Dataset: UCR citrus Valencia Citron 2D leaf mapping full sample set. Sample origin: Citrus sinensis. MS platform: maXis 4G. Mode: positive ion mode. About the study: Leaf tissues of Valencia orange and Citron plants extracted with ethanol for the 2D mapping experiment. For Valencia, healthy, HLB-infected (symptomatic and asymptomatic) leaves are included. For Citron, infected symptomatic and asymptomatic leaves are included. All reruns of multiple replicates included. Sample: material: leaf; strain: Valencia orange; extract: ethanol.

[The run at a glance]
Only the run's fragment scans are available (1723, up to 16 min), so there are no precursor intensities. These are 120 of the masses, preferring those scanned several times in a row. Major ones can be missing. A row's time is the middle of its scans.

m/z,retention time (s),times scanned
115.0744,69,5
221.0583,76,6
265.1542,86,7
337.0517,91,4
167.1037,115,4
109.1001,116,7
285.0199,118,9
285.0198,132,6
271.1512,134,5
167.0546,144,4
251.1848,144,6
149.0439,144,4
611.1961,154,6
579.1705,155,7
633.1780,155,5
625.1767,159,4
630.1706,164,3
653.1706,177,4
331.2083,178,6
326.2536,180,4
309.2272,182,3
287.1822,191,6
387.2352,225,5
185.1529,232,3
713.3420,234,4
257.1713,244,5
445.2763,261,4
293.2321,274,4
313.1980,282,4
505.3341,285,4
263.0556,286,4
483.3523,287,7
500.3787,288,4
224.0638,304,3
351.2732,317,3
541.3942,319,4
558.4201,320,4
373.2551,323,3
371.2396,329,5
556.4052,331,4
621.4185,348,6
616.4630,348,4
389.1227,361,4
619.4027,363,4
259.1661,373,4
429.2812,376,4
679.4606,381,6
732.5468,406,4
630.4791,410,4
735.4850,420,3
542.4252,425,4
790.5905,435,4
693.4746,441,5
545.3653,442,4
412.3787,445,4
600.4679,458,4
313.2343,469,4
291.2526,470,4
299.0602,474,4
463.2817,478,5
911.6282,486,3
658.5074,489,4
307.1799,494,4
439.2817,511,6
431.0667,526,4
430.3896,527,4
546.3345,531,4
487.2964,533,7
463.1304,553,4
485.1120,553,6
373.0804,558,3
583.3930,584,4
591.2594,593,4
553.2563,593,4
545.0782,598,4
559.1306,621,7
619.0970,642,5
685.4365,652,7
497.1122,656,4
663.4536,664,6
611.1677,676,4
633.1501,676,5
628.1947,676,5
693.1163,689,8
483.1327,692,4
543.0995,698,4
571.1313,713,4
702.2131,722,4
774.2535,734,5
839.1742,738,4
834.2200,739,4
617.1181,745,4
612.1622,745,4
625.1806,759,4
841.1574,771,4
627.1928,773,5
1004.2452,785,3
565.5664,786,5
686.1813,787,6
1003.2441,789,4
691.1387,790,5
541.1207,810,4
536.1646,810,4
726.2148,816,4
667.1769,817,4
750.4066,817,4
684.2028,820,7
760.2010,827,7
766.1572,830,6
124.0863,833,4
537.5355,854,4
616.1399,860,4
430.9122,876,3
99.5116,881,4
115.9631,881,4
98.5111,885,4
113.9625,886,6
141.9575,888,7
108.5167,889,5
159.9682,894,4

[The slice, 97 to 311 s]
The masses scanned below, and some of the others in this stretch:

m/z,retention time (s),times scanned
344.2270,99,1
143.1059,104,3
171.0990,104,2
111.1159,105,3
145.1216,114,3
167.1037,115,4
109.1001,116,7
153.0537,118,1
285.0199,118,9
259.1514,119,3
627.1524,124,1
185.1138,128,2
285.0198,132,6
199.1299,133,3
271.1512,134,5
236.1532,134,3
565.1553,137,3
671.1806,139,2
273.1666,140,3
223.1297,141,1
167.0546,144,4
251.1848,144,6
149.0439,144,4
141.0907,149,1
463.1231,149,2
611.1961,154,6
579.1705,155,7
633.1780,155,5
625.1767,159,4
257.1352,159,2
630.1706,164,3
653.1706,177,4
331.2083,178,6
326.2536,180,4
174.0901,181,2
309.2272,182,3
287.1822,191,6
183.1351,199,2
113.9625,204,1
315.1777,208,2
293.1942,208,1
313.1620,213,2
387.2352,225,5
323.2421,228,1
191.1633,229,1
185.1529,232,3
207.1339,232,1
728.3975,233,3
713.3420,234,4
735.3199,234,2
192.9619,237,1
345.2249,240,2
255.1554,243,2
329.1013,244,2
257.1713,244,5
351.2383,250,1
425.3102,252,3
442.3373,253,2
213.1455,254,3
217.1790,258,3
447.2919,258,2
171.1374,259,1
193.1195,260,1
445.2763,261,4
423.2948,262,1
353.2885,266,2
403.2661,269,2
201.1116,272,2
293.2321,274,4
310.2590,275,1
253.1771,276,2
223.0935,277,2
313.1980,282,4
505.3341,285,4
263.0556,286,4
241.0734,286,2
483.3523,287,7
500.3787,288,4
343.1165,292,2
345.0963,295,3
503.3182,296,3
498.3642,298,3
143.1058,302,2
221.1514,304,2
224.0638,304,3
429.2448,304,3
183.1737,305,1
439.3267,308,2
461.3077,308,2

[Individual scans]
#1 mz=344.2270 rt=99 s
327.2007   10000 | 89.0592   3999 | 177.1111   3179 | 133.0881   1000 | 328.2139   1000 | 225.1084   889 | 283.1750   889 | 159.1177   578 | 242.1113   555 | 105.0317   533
Best structure, with high confidence: heptaethylene glycol, OCCOCCOCCOCCOCCOCCOCCO (C14H30O8, [M+NH4]+). Likely class: Organooxygen compounds.
Peak formulas, by exact mass:
327.2007 = C14H31O8+ loss of NH3
283.1750 = C12H27O7+ loss of C2H7NO
177.1111 = C8H17O4+
159.1177 = C12H15+
89.0592 = C4H9O2+
Chance of each structure for C14H30O8 [M+NH4]+:
heptaethylene glycol, OCCOCCOCCOCCOCCOCCOCCO (0.92)
none of these (0.08)

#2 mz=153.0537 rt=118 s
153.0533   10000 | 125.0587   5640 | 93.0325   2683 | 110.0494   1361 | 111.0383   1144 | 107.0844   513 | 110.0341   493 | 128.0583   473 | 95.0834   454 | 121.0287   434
Best structure, with high confidence: Vanillin, COc1cc(C=O)ccc1O (C8H8O3, [M+H]+). Likely class: Phenols.
Peak formulas, by exact mass:
153.0533 = C8H9O3+ (precursor)
125.0587 = C7H9O2+ loss of CO
121.0287 = C7H5O2+ loss of CH4O
93.0325 = C6H5O+ loss of C2H4O2
Chance of each structure for C8H8O3 [M+H]+:
Vanillin, COc1cc(C=O)ccc1O (0.93)
none of these (0.07)

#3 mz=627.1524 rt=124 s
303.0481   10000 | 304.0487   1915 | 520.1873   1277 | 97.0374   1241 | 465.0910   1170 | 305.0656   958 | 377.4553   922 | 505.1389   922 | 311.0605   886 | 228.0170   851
The ion is C27H31O17+.
Peak formulas, by exact mass:
311.0605 = C10H15O11+
305.0656 = C15H13O7+
303.0481 = C15H11O7+

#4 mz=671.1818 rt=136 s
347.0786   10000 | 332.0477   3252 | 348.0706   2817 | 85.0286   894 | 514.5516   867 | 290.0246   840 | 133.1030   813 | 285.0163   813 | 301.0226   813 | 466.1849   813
Likely formula C29H34O18 ([M+H]+, ion C29H35O18+).
Peak formulas, by exact mass:
347.0786 = C10H19O13+
85.0286 = C4H5O2+
Chance of each structure for C29H34O18 [M+H]+:
Limocitrin 3-O-sophoroside, COc1cc(-c2oc3c(OC)c(O)cc(O)c3c(=O)c2OC2OC(CO)C(O)C(O)C2OC2OC(CO)C(O)C(O)C2O)ccc1O (0.05)
COc1cc(-c2oc3cc(O)c(OC)c(O)c3c(=O)c2OC2OC(COC3OC(CO)C(O)C(O)C3O)C(O)C(O)C2O)ccc1O (0.05)
none of these (0.90)

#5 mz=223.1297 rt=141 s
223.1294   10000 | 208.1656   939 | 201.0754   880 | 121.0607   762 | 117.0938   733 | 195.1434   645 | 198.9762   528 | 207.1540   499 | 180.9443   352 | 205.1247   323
Ion formula probably C11H20NaO3+. This ion alone may not settle the call.

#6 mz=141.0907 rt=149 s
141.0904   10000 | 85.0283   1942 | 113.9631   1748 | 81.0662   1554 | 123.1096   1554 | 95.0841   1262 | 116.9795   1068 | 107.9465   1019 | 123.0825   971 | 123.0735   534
Likely formula C8H12O2 ([M+H]+, ion C8H13O2+).

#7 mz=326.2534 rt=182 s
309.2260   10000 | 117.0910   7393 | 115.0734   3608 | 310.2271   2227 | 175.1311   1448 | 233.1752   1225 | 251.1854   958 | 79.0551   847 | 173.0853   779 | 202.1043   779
Likely formula C15H32O6 ([M+NH4]+, ion C15H36NO6+). Likely class: Organooxygen compounds.
Peak formulas, by exact mass:
309.2260 = C15H33O6+ loss of NH3
251.1854 = C12H27O5+ loss of C3H9NO
233.1752 = C12H25O4+
175.1311 = C9H19O3+
117.0910 = C6H13O2+
79.0551 = C6H7+
Chance of each structure for C15H32O6 [M+NH4]+:
OCCCOCCCOCCCOCCCOCCCO (0.35)
PPG (5), CC(O)COC(C)COC(C)COC(C)COC(C)CO (0.14)
CC(O)COCC(C)OC(C)COCC(C)OC(C)CO (0.05)
none of these (0.46)

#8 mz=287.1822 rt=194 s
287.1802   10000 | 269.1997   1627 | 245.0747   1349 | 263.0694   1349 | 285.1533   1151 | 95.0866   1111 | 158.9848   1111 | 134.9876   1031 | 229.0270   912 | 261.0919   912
Ion formula probably C13H28NaO5+. This ion alone may not settle the call.

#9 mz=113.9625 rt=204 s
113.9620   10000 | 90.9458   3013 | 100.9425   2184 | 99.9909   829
Probably not a sample metabolite as such: iron adduct ion, FeC2H4NO+. This scan alone may not settle the call.

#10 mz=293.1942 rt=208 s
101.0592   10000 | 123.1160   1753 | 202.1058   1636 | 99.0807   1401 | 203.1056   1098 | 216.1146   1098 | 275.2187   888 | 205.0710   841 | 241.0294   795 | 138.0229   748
Formula candidates: C14H29O6+, score 0.12.

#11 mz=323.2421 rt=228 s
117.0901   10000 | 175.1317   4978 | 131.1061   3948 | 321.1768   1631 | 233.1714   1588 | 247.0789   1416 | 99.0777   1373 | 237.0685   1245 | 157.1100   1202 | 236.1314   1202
Ion formula probably C16H35O6+.
Peak formulas, by exact mass:
175.1317 = C9H19O3+
131.1061 = C7H15O2+
117.0901 = C6H13O2+
Chance of each structure for C16H34O6 [M+H]+:
COC(C)COC(C)COC(C)COC(C)COC(C)CO (0.05)
CCC(O)COCC(C)OCC(C)OCC(C)OCC(C)O (0.03)
COCC(C)OCC(C)OCC(C)OCC(C)OCC(C)O (0.03)
none of these (0.89)

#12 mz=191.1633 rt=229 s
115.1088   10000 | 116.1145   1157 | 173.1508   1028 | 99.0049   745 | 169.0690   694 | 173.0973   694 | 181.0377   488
The ion is C10H23O3+. This scan alone may not settle the call. Some main peaks are unassigned, so the spectrum may be mixed.

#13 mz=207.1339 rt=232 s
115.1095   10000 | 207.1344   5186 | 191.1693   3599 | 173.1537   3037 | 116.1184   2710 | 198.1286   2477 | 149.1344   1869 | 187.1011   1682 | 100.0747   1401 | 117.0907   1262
Ion formula probably C11H20NaO2+. This ion alone may not settle the call.

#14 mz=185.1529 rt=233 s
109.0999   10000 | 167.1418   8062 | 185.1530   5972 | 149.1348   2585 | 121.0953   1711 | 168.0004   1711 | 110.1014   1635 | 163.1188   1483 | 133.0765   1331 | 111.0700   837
Precursor loses H2O to 167.1418. Formula candidates: C11H21O2+, score 0.90. The first would be C11H20O2 as [M+H]+. If C11H21O2+: assigned product ions: 167.1418 C11H19O+, 109.0999 C8H13+.

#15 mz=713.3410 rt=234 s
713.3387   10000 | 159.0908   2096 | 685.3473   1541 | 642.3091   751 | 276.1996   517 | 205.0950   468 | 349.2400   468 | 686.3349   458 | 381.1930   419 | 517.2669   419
Likely formula C37H44N8O7 ([M+H]+, ion C37H45N8O7+). Likely class: Carboxylic acids and derivatives. This scan alone may not settle the call.
Peak formulas, by exact mass:
713.3387 = C37H45N8O7+ (precursor)
685.3473 = C36H45N8O6+ loss of CO
349.2400 = C22H29N4+
159.0908 = C10H11N2+
Chance of each structure for C37H44N8O7 [M+H]+:
CC1NC(=O)CNC(=O)CNC(=O)C(Cc2ccccc2)NC(=O)C(Cc2c[nH]c3ccccc23)NC(=O)C2CCCN2C(=O)C2CCCN2C1=O (in silico) (0.17)
none of these (0.83)

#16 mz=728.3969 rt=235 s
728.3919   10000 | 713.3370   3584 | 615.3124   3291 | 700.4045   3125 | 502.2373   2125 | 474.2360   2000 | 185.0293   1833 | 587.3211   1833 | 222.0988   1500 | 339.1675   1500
Ion formula probably C36H54N7O9+.
Peak formulas, by exact mass:
728.3919 = C36H54N7O9+ (precursor)
700.4045 = C35H54N7O8+ loss of CO
502.2373 = C23H32N7O6+
222.0988 = C9H12N5O2+
Chance of each structure for C36H53N7O9 [M+H]+:
CC(C)CC1NC(=O)C(Cc2ccc(O)cc2)NC(=O)CNC(=O)C(CO)NC(=O)C2CCCN2C(=O)C2CCCN2C(=O)C(CC(C)C)NC1=O (0.20)
Citrusin III, CC(C)CC1NC(=O)C2CCCN2C(=O)C(CO)NC(=O)CNC(=O)C(Cc2ccc(O)cc2)NC(=O)C2CCCN2C(=O)C(CC(C)C)NC1=O (0.08)
none of these (0.72)

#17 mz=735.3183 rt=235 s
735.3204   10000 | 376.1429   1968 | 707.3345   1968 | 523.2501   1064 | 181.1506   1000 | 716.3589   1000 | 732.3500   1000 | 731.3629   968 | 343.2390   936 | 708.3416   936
Comes out with scan 15, and the two masses fit one molecule, C37H44N8O7, as [M+H]+ there and [M+Na]+ here. The ion is then C37H44N8NaO7+.

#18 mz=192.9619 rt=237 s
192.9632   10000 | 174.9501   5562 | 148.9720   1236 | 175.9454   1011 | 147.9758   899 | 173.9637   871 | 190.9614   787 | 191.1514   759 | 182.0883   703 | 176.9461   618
Likely inorganic or metal-containing ion. This scan alone may not settle the call.

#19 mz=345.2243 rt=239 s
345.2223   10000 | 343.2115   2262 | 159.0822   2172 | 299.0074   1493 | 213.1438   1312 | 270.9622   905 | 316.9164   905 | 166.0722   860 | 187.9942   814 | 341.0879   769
Ion formula probably C16H34NaO6+. This ion alone may not settle the call.

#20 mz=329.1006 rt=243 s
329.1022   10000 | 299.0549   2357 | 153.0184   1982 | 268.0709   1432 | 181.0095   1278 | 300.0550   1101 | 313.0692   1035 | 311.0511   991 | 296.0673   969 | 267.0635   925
Likely formula C18H16O6 ([M+H]+, ion C18H17O6+).

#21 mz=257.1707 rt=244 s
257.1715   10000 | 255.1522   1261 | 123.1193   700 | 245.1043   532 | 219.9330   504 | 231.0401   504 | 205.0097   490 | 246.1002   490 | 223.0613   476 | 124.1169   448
Unassigned.

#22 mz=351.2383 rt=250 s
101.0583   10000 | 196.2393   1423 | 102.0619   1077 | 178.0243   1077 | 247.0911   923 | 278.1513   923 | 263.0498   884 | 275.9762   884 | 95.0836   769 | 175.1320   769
Formula candidates: C17H35O7+, score 0.12.

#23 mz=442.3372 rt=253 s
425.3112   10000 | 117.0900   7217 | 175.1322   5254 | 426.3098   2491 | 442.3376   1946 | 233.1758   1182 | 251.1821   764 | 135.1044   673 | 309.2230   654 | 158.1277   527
Tentatively PPG (7), CC(O)COC(C)COC(C)COC(C)COC(C)COC(C)COC(C)CO or a related isomer (C21H44O8, [M+NH4]+). Likely class: Organooxygen compounds.
Peak formulas, by exact mass:
442.3376 = C21H48NO8+ (precursor)
425.3112 = C21H45O8+ loss of NH3
233.1758 = C12H25O4+
175.1322 = C9H19O3+
117.0900 = C6H13O2+
Chance of each structure for C21H44O8 [M+NH4]+:
PPG (7), CC(O)COC(C)COC(C)COC(C)COC(C)COC(C)COC(C)CO (0.23)
OCCCOCCCOCCCOCCCOCCCOCCCOCCCO (0.10)
CC(O)COCC(C)OCC(C)OCC(C)OCC(C)OCC(C)OCC(C)O (0.05)
none of these (0.62)

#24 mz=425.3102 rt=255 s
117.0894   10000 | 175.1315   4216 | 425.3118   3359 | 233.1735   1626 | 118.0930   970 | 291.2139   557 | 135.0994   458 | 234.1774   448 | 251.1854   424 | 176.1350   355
Appears at about the same time as scan 23, and the two masses fit one molecule, C21H44O8, as [M+NH4]+ there and [M+H]+ here. Tentatively PPG (7), CC(O)COC(C)COC(C)COC(C)COC(C)COC(C)COC(C)CO (C21H44O8, [M+H]+).
Peak formulas, by exact mass:
425.3118 = C21H45O8+ (precursor)
291.2139 = C15H31O5+
251.1854 = C12H27O5+
233.1735 = C12H25O4+
175.1315 = C9H19O3+
117.0894 = C6H13O2+
Chance of each structure for C21H44O8 [M+H]+:
PPG (7), CC(O)COC(C)COC(C)COC(C)COC(C)COC(C)COC(C)CO (0.66)
CC(O)COCC(C)OCC(C)OCC(C)OCC(C)OCC(C)OCC(C)O (0.07)
OCCCOCCCOCCCOCCCOCCCOCCCOCCCO (0.06)
none of these (0.21)

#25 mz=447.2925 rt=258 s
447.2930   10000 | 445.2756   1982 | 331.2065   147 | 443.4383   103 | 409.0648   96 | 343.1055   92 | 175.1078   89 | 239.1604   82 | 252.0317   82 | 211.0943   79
Ion formula probably C21H44NaO8+. This ion alone may not settle the call.

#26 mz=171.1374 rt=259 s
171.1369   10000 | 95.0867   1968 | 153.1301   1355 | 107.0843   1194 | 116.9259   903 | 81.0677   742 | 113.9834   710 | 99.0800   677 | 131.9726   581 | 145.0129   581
Likely formula C10H18O2 ([M+H]+, ion C10H19O2+).

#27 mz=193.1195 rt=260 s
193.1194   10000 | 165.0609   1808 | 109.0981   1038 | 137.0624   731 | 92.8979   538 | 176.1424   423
Appears at about the same time as scan 26, and the two masses fit one molecule, C10H18O2, as [M+H]+ there and [M+Na]+ here. That would make the ion C10H18NaO2+.

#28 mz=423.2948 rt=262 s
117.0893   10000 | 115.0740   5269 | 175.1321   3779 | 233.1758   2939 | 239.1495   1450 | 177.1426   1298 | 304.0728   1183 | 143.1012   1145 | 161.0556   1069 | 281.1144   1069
Ion formula probably C21H43O8+.
Peak formulas, by exact mass:
239.1495 = C10H23O6+
233.1758 = C12H25O4+
175.1321 = C9H19O3+
117.0893 = C6H13O2+
115.0740 = C6H11O2+

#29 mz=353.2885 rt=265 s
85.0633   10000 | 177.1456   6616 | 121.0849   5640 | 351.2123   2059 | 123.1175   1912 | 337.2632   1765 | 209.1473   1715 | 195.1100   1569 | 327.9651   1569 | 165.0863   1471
Possibly a dimer of the ion at 177.1456. Small ions: 123.1175 C9H15+, 121.0849 C5H13O3+.

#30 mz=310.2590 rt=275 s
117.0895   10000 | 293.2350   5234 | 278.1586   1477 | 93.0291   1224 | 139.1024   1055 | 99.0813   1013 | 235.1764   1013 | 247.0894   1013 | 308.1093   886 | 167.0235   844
Likely formula C15H32O5 ([M+NH4]+, ion C15H36NO5+). Likely class: Organooxygen compounds. This scan alone may not settle the call.
Peak formulas, by exact mass:
117.0895 = C6H13O2+
99.0813 = C6H11O+
Chance of each structure for C15H32O5 [M+NH4]+:
CCCOCC(C)OCC(C)OCC(C)OCC(C)O (0.07)
CC(C)OC(C)COC(C)COC(C)COC(C)CO (0.04)
2-[2-[2-(2-propoxypropoxy)propoxy]propoxy]propan-1-ol, CCCOC(C)COC(C)COC(C)COC(C)CO (in silico) (0.04)
CCCOCCCOCCCOCCCOCCCO (in silico) (0.03)
CC(O)COC(C)COC(C)COC(C)COC(C)C (0.03)
none of these (0.79)

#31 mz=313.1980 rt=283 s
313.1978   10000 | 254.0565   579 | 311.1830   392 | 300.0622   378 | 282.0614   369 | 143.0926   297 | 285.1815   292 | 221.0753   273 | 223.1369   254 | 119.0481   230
No confident match or formula.

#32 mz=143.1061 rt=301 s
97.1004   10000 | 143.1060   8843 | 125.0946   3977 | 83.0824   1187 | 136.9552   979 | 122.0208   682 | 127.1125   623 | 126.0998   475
Likely formula C8H14O2 ([M+H]+, ion C8H15O2+). Likely class: Lactones.
Peak formulas, by exact mass:
143.1060 = C8H15O2+ (precursor)
125.0946 = C8H13O+ loss of H2O
97.1004 = C7H13+ loss of CH2O2
Chance of each structure for C8H14O2 [M+H]+:
CCCC1CCCC(=O)O1 (0.38)
gamma-Octanolactone, CCCCC1CCC(=O)O1 (0.12)
none of these (0.50)

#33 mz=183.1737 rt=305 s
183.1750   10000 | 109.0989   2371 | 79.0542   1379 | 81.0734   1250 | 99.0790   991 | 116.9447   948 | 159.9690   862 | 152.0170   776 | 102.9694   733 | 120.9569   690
Ion formula probably C12H23O+.

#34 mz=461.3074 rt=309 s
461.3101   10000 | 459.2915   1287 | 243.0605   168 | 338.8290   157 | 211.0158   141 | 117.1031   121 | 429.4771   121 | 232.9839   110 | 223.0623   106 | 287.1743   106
Small ions: 117.1031 C5H13N2O+.

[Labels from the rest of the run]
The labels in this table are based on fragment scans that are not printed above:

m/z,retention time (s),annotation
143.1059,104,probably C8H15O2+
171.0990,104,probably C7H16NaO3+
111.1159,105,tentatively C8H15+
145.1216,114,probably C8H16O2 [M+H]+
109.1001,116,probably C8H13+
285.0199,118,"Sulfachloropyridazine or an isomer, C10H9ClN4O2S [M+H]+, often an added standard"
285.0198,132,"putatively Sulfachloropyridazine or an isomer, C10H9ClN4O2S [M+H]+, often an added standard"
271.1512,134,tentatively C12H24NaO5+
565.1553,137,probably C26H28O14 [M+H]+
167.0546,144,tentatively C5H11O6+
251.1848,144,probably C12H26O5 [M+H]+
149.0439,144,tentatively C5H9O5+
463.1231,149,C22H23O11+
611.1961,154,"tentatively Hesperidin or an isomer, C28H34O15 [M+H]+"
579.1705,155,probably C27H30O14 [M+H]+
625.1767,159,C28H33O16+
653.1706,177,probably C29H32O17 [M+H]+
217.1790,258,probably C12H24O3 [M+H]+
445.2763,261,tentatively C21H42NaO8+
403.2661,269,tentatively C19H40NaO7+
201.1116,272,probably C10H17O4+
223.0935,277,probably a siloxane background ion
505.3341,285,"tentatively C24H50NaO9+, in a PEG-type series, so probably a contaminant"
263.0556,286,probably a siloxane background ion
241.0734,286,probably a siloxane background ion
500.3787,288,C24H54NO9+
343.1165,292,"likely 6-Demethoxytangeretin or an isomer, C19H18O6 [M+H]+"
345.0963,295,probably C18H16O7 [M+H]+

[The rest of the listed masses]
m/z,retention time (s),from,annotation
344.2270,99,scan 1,"heptaethylene glycol, C14H30O8 [M+NH4]+, usually a lab contaminant"
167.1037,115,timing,probably [M+Na]+ of the molecule that gives 145.1216 (C8H16O2)
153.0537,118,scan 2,"Vanillin, C8H8O3 [M+H]+"
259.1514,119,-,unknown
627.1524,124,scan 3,C27H31O17+
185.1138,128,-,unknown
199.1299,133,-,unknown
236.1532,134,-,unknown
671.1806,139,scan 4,probably C29H34O18 [M+H]+
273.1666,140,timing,probably [M+Na]+ of the molecule that gives 251.1848 (C12H26O5)
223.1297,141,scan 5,tentatively C11H20NaO3+
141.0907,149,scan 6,probably C8H12O2 [M+H]+
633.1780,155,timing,probably [M+Na]+ of the molecule that gives 611.1961 (tentatively Hesperidin or an isomer)
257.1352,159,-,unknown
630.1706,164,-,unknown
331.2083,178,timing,probably [M+Na]+ of the molecule that gives 326.2536 (C15H32O6)
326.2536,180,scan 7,probably C15H32O6 [M+NH4]+
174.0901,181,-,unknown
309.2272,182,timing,probably [M+H]+ of the molecule that gives 326.2536 (C15H32O6)
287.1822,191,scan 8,tentatively C13H28NaO5+
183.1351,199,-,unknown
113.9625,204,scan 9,probably an iron adduct ion
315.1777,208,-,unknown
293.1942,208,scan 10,unknown
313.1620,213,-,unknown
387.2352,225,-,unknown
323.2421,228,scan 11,tentatively C16H35O6+
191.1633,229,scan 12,probably C10H23O3+ (the spectrum may be mixed)
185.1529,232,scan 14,unknown
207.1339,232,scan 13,tentatively C11H20NaO2+
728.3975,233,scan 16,tentatively C36H54N7O9+
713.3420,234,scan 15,probably C37H44N8O7 [M+H]+
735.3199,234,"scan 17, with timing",probably [M+Na]+ of the molecule that gives 713.3420 (C37H44N8O7)
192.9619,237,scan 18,probably an inorganic or metal-containing ion
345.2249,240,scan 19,tentatively C16H34NaO6+
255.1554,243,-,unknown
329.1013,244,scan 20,probably C18H16O6 [M+H]+
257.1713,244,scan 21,unknown
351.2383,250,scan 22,unknown
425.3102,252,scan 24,"tentatively PPG (7), C21H44O8 [M+H]+, usually a lab contaminant"
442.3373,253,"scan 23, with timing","probably [M+NH4]+ of the molecule that gives 425.3102 (tentatively PPG (7)), usually a lab contaminant"
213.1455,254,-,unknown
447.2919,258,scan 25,tentatively C21H44NaO8+
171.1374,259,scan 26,probably C10H18O2 [M+H]+
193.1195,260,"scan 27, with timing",probably [M+Na]+ of the molecule that gives 171.1374 (C10H18O2)
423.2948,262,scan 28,tentatively C21H43O8+
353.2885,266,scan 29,unknown
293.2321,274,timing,probably [M+H]+ of the molecule that gives 310.2590 (C15H32O5)
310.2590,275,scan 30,probably C15H32O5 [M+NH4]+
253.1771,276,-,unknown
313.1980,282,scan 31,unknown
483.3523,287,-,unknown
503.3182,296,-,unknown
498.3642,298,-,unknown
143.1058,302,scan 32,probably C8H14O2 [M+H]+
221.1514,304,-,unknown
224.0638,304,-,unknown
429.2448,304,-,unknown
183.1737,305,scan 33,tentatively C12H23O+
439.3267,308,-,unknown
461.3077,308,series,"likely an ethoxylated polymer, in a series 44.026 Da apart in neutral mass"

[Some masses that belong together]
- At 114 s, 2 masses probably come from one molecule, C8H16O2: 145.1216 [M+H]+ and 167.1037 [M+Na]+.
- At 144 s, 2 masses probably come from one molecule, C12H26O5: 251.1848 [M+H]+ and 273.1666 [M+Na]+.
- At 154 s, 2 masses probably come from one molecule, tentatively Hesperidin or an isomer (C28H34O15): 611.1961 [M+H]+ and 633.1780 [M+Na]+.
- At 180 s, 3 masses probably come from one molecule, C15H32O6: 326.2536 [M+NH4]+, 309.2272 [M+H]+ and 331.2083 [M+Na]+.
- At 234 s, 2 masses probably come from one molecule, C37H44N8O7: 713.3420 [M+H]+ and 735.3199 [M+Na]+.
- At 252 s, 2 masses probably come from one molecule, tentatively PPG (7) (C21H44O8), usually a lab contaminant: 425.3102 [M+H]+ and 442.3373 [M+NH4]+.
- At 259 s, 2 masses probably come from one molecule, C10H18O2: 171.1374 [M+H]+ and 193.1195 [M+Na]+.
- At 275 s, 2 masses probably come from one molecule, C15H32O5: 310.2590 [M+NH4]+ and 293.2321 [M+H]+.